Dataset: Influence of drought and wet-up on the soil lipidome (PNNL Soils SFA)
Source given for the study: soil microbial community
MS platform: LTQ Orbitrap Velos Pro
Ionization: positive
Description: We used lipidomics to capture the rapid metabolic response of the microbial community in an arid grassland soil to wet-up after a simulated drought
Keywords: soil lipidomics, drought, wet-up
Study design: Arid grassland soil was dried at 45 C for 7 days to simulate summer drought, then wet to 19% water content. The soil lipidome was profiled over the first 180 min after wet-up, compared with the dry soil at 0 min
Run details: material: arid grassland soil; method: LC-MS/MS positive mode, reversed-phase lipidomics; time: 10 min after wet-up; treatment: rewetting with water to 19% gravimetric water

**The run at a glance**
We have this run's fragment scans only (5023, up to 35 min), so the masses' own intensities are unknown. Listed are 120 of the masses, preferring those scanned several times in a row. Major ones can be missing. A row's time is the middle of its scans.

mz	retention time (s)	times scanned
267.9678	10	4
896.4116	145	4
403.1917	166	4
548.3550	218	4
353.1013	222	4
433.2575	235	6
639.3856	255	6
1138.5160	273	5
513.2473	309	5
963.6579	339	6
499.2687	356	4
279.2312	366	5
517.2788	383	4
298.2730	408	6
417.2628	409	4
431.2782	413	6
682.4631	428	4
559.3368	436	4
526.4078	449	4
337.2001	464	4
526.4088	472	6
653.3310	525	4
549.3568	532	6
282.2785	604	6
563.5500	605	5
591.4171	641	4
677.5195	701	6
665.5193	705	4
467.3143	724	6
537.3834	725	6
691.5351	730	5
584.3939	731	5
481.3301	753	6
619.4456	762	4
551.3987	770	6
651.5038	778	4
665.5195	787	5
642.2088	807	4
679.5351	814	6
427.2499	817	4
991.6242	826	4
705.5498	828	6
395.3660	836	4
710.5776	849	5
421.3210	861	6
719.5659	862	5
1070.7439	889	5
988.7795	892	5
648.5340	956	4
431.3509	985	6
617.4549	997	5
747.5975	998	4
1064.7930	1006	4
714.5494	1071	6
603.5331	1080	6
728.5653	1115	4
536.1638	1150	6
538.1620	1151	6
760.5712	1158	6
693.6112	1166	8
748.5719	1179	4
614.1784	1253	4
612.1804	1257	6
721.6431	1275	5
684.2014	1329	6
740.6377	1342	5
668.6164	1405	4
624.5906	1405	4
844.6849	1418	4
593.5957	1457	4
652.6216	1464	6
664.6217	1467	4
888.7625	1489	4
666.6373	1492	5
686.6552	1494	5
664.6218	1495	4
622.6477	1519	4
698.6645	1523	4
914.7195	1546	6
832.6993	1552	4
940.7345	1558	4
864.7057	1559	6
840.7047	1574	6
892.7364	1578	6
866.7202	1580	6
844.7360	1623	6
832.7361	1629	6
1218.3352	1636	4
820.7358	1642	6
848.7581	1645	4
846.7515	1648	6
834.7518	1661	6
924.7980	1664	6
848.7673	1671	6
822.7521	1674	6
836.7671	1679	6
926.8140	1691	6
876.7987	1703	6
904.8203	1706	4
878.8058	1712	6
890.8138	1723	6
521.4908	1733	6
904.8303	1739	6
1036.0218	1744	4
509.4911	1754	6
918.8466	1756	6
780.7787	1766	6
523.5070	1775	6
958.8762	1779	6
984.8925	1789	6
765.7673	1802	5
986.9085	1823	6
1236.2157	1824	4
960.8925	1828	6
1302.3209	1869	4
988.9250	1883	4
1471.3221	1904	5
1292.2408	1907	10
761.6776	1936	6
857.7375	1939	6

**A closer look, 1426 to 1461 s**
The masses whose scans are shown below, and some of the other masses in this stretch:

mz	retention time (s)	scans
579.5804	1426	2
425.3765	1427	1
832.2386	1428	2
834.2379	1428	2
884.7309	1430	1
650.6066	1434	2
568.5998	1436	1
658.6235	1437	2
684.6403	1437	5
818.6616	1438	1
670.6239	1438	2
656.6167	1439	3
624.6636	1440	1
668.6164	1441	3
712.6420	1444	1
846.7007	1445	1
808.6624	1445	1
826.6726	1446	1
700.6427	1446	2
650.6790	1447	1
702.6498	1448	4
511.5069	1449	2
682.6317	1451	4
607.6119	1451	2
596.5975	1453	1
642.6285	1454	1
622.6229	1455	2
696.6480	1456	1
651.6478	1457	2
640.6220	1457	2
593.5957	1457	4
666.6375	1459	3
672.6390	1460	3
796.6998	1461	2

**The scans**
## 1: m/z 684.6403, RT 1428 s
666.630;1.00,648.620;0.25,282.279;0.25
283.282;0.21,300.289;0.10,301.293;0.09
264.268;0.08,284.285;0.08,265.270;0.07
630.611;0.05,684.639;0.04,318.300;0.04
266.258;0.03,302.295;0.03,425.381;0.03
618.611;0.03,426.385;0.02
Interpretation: Tentative composition C42H84NO5+. The selected precursor is its M+2 isotope peak.

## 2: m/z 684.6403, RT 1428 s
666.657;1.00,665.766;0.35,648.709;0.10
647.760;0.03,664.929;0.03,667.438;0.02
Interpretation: Reads as inorganic or metal-containing ion. Confidence 0.80.

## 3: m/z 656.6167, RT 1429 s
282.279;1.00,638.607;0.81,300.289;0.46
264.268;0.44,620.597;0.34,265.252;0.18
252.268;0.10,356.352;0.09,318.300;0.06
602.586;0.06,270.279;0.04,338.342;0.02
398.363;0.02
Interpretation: Tentatively the lipid Cer 40:0;O4 (C40H81NO5, [M+H]+). Confidence 0.55.
Peak formulas, by exact mass: 638.607 = C40H80NO4+ (H2O lost); 620.597 = C40H78NO3+ (2 H2O lost); 602.586 = C40H76NO2+ (3 H2O lost); 356.352 = C22H46NO2+; 318.300 = C18H40NO3+; 300.289 = C18H38NO2+; 282.279 = C18H36NO+; 265.252 = C18H33O+; 264.268 = C18H34N+; 252.268 = C17H34N+

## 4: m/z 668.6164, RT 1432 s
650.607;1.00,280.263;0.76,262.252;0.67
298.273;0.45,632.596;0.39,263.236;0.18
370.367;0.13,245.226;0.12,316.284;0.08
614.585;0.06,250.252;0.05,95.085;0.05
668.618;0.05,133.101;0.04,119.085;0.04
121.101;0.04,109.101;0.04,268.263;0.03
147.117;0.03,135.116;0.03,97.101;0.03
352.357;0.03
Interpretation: Likely formula C41H81NO5 ([M+H]+, ion C41H82NO5+). Confidence 1.00.
Peak formulas, by exact mass: 668.618 = C41H82NO5+ (precursor); 650.607 = C41H80NO4+ (H2O lost); 632.596 = C41H78NO3+ (2 H2O lost); 614.585 = C41H76NO2+ (3 H2O lost); 370.367 = C23H48NO2+; 316.284 = C18H38NO3+; 298.273 = C18H36NO2+; 280.263 = C18H34NO+; 263.236 = C18H31O+; 262.252 = C18H32N+; 250.252 = C17H32N+; 245.226 = C18H29+; 133.101 = C10H13+; 121.101 = C9H13+; 119.085 = C9H11+; 95.085 = C7H11+

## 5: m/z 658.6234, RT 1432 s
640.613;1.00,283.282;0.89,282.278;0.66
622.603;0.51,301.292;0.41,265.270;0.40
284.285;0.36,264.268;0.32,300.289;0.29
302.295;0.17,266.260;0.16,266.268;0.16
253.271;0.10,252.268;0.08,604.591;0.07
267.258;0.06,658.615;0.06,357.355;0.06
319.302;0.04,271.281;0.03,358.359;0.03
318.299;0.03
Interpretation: Tentative composition C40H82NO5+. The selected precursor is its M+2 isotope peak.

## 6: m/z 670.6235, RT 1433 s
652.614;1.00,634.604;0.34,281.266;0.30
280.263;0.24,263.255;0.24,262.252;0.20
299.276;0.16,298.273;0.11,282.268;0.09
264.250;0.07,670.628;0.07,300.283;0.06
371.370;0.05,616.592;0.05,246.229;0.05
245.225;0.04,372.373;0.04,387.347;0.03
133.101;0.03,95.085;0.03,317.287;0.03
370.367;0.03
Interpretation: The ion is C41H82NO5+. The selected precursor is its M+2 isotope peak.

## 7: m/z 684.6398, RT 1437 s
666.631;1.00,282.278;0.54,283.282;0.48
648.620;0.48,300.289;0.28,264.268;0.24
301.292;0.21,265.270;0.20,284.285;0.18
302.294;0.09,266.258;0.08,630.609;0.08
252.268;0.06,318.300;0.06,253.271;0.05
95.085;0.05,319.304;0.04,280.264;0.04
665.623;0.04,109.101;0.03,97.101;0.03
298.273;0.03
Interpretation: Tentative composition C42H84NO5+. The selected precursor is its M+2 isotope peak.

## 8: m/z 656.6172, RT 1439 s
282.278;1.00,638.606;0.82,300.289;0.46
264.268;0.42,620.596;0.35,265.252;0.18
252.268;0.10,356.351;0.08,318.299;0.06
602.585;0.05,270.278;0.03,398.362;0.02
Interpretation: Tentatively the lipid Cer 40:0;O4 (C40H81NO5, [M+H]+). Confidence 0.55.
Peak formulas, by exact mass: 638.606 = C40H80NO4+ (H2O lost); 620.596 = C40H78NO3+ (2 H2O lost); 602.585 = C40H76NO2+ (3 H2O lost); 356.351 = C22H46NO2+; 318.299 = C18H40NO3+; 300.289 = C18H38NO2+; 282.278 = C18H36NO+; 265.252 = C18H33O+; 264.268 = C18H34N+; 252.268 = C17H34N+

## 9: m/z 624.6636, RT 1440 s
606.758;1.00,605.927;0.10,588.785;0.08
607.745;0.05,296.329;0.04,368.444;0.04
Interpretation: Reads as inorganic or metal-containing ion. This scan alone may not settle the call. Confidence 0.78.

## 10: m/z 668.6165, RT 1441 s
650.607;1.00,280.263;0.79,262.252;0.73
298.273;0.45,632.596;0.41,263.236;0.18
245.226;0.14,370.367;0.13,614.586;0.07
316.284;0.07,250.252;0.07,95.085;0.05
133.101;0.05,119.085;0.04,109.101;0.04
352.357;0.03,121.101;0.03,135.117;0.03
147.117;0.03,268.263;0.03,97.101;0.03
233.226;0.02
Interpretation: Likely formula C41H81NO5 ([M+H]+, ion C41H82NO5+). Confidence 1.00.
Peak formulas, by exact mass: 650.607 = C41H80NO4+ (H2O lost); 632.596 = C41H78NO3+ (2 H2O lost); 614.586 = C41H76NO2+ (3 H2O lost); 370.367 = C23H48NO2+; 316.284 = C18H38NO3+; 298.273 = C18H36NO2+; 280.263 = C18H34NO+; 263.236 = C18H31O+; 262.252 = C18H32N+; 250.252 = C17H32N+; 245.226 = C18H29+; 133.101 = C10H13+; 119.085 = C9H11+; 95.085 = C7H11+

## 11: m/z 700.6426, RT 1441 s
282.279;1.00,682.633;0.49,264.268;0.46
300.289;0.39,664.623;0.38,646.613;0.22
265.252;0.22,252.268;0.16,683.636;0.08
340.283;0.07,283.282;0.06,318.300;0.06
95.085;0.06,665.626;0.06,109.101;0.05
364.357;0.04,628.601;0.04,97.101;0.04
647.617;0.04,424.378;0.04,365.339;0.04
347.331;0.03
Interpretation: Likely formula C42H85NO6 ([M+H]+, ion C42H86NO6+). Confidence 0.99. Class: Sphingolipids.
Peak formulas, by exact mass: 682.633 = C42H84NO5+ (H2O lost); 664.623 = C42H82NO4+ (2 H2O lost); 646.613 = C42H80NO3+ (3 H2O lost); 628.601 = C42H78NO2+; 364.357 = C24H46NO+; 340.283 = C20H38NO3+; 318.300 = C18H40NO3+; 300.289 = C18H38NO2+; 282.279 = C18H36NO+; 265.252 = C18H33O+; 264.268 = C18H34N+; 252.268 = C17H34N+; 109.101 = C8H13+; 95.085 = C7H11+

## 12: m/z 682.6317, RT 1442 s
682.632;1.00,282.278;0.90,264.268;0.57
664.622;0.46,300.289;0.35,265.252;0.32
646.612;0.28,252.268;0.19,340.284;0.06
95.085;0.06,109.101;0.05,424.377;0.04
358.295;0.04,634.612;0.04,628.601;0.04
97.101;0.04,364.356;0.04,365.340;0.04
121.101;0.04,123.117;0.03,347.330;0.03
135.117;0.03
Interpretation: The ion is C42H84NO5+. Confidence 1.00.
Peak formulas, by exact mass: 682.632 = C42H84NO5+ (precursor); 664.622 = C42H82NO4+ (H2O lost); 646.612 = C42H80NO3+ (2 H2O lost); 634.612 = C41H80NO3+ (CH4O2 lost); 628.601 = C42H78NO2+ (3 H2O lost); 424.377 = C26H50NO3+; 365.340 = C24H45O2+; 364.356 = C24H46NO+; 358.295 = C20H40NO4+; 340.284 = C20H38NO3+; 300.289 = C18H38NO2+; 282.278 = C18H36NO+; 265.252 = C18H33O+; 264.268 = C18H34N+; 252.268 = C17H34N+; 109.101 = C8H13+; 97.101 = C7H13+; 95.085 = C7H11+

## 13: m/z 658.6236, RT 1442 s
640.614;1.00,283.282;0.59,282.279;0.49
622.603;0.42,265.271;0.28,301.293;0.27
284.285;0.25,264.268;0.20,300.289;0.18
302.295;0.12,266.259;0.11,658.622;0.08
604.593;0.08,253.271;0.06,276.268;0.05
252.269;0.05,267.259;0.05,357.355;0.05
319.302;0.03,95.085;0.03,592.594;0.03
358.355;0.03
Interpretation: Tentative composition C40H82NO5+. The selected precursor is its M+2 isotope peak.

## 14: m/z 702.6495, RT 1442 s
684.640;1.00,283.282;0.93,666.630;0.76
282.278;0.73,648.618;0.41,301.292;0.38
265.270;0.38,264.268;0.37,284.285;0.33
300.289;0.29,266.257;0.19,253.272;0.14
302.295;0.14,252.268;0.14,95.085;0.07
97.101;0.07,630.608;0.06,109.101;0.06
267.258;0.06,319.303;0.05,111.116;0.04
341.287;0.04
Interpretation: The ion is C42H86NO6+. The selected precursor is its M+2 isotope peak.

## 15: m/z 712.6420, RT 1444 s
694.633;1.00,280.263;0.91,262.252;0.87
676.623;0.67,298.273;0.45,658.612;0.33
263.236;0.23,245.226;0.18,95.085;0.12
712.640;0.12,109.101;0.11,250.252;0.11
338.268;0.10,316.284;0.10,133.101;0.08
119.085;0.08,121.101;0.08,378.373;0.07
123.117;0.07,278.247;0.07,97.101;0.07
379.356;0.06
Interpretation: Tentatively the lipid Cer 43:1;O5 (C43H85NO6, [M+H]+). Confidence 0.79.
Peak formulas, by exact mass: 712.640 = C43H86NO6+ (precursor); 694.633 = C43H84NO5+ (H2O lost); 676.623 = C43H82NO4+ (2 H2O lost); 658.612 = C43H80NO3+ (3 H2O lost); 379.356 = C25H47O2+; 378.373 = C25H48NO+; 338.268 = C20H36NO3+; 316.284 = C18H38NO3+; 298.273 = C18H36NO2+; 280.263 = C18H34NO+; 278.247 = C18H32NO+; 263.236 = C18H31O+; 262.252 = C18H32N+; 250.252 = C17H32N+; 245.226 = C18H29+; 133.101 = C10H13+; 123.117 = C9H15+; 121.101 = C9H13+; 119.085 = C9H11+; 109.101 = C8H13+; 97.101 = C7H13+; 95.085 = C7H11+

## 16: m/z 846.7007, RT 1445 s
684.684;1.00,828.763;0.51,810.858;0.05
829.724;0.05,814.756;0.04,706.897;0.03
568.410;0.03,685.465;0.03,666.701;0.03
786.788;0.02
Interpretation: Tentative composition C48H96NO10+. This scan alone may not settle the call. Confidence 0.72.
Peak formulas, by exact mass: 684.684 = C43H90NO4+

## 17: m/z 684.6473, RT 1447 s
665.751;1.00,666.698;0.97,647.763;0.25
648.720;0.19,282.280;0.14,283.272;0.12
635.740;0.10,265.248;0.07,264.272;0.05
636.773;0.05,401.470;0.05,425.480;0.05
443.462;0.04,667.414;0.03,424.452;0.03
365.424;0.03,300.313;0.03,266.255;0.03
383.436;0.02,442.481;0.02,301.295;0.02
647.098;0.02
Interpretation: Tentative composition C42H86NO5+. Much of the strong signal is not assigned to this ion.

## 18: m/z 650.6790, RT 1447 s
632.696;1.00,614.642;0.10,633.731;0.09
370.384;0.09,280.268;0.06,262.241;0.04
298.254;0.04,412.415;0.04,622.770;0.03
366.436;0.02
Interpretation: Tentative composition C43H88NO2+. This scan alone may not settle the call.

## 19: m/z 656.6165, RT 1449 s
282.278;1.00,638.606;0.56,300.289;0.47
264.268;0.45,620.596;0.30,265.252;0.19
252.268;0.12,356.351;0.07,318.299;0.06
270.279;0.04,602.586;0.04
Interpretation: Tentatively the lipid Cer 40:0;O4 (C40H81NO5, [M+H]+). Confidence 0.55.
Peak formulas, by exact mass: 638.606 = C40H80NO4+ (H2O lost); 620.596 = C40H78NO3+ (2 H2O lost); 356.351 = C22H46NO2+; 318.299 = C18H40NO3+; 300.289 = C18H38NO2+; 282.278 = C18H36NO+; 270.279 = C17H36NO+; 265.252 = C18H33O+; 264.268 = C18H34N+; 252.268 = C17H34N+

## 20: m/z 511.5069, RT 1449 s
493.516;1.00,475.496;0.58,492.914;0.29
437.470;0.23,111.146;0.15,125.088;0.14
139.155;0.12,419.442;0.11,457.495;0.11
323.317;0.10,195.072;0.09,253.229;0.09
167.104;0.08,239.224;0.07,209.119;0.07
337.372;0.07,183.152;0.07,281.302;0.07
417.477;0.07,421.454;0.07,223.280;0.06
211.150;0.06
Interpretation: The ion is C33H67O3+. This scan alone may not settle the call.

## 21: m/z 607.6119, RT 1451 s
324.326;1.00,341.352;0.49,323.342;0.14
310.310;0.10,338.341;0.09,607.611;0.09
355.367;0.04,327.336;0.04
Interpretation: Likely formula C39H78N2O2 ([M+H]+, ion C39H79N2O2+). Confidence 0.98. Class: Fatty Acyls.
Peak formulas, by exact mass: 607.611 = C39H79N2O2+ (precursor); 355.367 = C22H47N2O+; 341.352 = C21H45N2O+; 338.341 = C22H44NO+; 327.336 = C20H43N2O+; 324.326 = C21H42NO+; 323.342 = C21H43N2+; 310.310 = C20H40NO+
Ranked candidates for C39H78N2O2 [M+H]+: N-[3-(octadecanoylamino)propyl]octadecanamide, CCCCCCCCCCCCCCCCCC(=O)NCCCNC(=O)CCCCCCCCCCCCCCCCC (0.13); none of these (0.87)

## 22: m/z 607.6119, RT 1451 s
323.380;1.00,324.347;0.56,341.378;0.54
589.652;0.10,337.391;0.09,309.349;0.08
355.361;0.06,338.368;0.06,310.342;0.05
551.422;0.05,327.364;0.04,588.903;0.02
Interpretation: The ion is C39H79N2O2+. This scan alone may not settle the call.

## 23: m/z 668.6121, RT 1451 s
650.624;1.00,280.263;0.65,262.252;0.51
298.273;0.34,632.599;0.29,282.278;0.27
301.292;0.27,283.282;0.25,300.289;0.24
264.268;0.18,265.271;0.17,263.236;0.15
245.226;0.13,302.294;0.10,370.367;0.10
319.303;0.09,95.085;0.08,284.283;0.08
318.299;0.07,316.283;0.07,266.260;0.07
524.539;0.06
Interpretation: Tentative composition C41H82NO5+. Confidence 0.80.
Peak formulas, by exact mass: 524.539 = C34H70NO2+; 370.367 = C23H48NO2+; 318.299 = C18H40NO3+; 316.283 = C18H38NO3+; 300.289 = C18H38NO2+; 298.273 = C18H36NO2+; 282.278 = C18H36NO+; 280.263 = C18H34NO+; 264.268 = C18H34N+; 263.236 = C18H31O+; 262.252 = C18H32N+; 245.226 = C18H29+; 95.085 = C7H11+

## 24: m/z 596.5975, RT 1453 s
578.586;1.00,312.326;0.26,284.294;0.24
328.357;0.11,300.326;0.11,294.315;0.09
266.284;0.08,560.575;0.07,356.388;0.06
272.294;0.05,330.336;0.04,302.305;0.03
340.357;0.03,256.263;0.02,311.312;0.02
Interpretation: Likely the lipid Cer 38:0;O2 (C38H77NO3, [M+H]+). Confidence 0.75.
Peak formulas, by exact mass: 578.586 = C38H76NO2+ (H2O lost); 560.575 = C38H74NO+ (2 H2O lost); 356.388 = C23H50NO+; 328.357 = C21H46NO+; 312.326 = C20H42NO+; 300.326 = C19H42NO+; 294.315 = C20H40N+; 284.294 = C18H38NO+; 272.294 = C17H38NO+; 266.284 = C18H36N+

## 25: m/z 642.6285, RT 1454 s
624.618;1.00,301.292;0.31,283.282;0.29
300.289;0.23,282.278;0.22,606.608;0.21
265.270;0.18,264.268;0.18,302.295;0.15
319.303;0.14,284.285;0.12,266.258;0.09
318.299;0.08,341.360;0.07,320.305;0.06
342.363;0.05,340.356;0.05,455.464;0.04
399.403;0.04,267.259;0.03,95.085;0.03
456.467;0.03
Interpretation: The ion is C40H82NO4+. The selected precursor is its M+2 isotope peak.

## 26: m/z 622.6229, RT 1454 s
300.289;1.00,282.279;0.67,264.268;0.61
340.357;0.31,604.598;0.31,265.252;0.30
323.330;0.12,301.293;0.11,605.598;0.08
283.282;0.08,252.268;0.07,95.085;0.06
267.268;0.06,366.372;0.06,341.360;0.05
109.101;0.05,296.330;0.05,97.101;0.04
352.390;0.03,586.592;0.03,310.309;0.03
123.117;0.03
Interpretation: Level 4: C39H80N3O2+.
Peak formulas, by exact mass: 605.598 = C39H77N2O2+ (NH3 lost); 366.372 = C24H48NO+; 340.357 = C22H46NO+; 323.330 = C22H43O+; 300.289 = C18H38NO2+; 296.330 = C20H42N+; 282.279 = C18H36NO+; 267.268 = C18H35O+; 265.252 = C18H33O+; 264.268 = C18H34N+; 252.268 = C17H34N+; 109.101 = C8H13+; 95.085 = C7H11+

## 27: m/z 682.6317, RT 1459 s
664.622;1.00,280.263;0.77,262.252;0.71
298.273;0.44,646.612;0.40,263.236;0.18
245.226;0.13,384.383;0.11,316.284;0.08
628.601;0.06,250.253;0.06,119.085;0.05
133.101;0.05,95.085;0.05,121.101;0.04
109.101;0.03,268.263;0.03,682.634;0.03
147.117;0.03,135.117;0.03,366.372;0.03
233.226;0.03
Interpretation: Likely formula C42H83NO5 ([M+H]+, ion C42H84NO5+). Confidence 0.99.
Peak formulas, by exact mass: 682.634 = C42H84NO5+ (precursor); 664.622 = C42H82NO4+ (H2O lost); 646.612 = C42H80NO3+ (2 H2O lost); 628.601 = C42H78NO2+ (3 H2O lost); 384.383 = C24H50NO2+; 316.284 = C18H38NO3+; 298.273 = C18H36NO2+; 280.263 = C18H34NO+; 263.236 = C18H31O+; 262.252 = C18H32N+; 250.253 = C17H32N+; 245.226 = C18H29+; 133.101 = C10H13+; 119.085 = C9H11+; 95.085 = C7H11+

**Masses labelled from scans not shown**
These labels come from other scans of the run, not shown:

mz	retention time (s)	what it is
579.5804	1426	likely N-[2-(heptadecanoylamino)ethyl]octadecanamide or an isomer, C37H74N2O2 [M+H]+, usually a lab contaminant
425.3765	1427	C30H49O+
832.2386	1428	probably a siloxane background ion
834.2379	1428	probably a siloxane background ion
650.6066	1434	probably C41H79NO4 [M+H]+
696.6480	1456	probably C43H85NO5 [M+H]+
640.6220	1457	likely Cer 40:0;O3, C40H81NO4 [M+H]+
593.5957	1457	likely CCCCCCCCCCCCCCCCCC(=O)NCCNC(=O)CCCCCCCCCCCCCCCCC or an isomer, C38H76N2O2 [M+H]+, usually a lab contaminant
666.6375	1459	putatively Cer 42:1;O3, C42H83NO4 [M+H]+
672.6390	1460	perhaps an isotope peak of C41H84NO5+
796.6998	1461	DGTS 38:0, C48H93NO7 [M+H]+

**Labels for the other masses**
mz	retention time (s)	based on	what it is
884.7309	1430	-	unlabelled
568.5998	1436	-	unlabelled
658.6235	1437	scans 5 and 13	perhaps an isotope peak of C40H82NO5+
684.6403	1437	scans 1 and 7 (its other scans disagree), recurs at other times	perhaps an isotope peak of C42H84NO5+ (perhaps background, or a peak's tail)
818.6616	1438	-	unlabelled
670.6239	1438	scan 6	perhaps an isotope peak of C41H82NO5+
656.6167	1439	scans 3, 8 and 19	tentatively Cer 40:0;O4, C40H81NO5 [M+H]+
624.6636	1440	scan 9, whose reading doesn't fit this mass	unlabelled
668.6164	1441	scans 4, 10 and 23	probably C41H81NO5 [M+H]+
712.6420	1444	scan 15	tentatively Cer 43:1;O5, C43H85NO6 [M+H]+
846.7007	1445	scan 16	tentatively C48H96NO10+
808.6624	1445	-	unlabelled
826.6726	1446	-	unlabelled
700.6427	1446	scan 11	probably C42H85NO6 [M+H]+
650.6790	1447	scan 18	tentatively C43H88NO2+
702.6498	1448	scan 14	perhaps an isotope peak of C42H86NO6+
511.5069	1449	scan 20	probably C33H67O3+
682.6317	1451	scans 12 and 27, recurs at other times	probably C42H83NO5 [M+H]+ (perhaps background, or a peak's tail)
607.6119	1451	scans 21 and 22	probably C39H78N2O2 [M+H]+
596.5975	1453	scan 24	likely Cer 38:0;O2, C38H77NO3 [M+H]+
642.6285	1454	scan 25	perhaps an isotope peak of C40H82NO4+
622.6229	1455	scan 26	C39H80N3O2+
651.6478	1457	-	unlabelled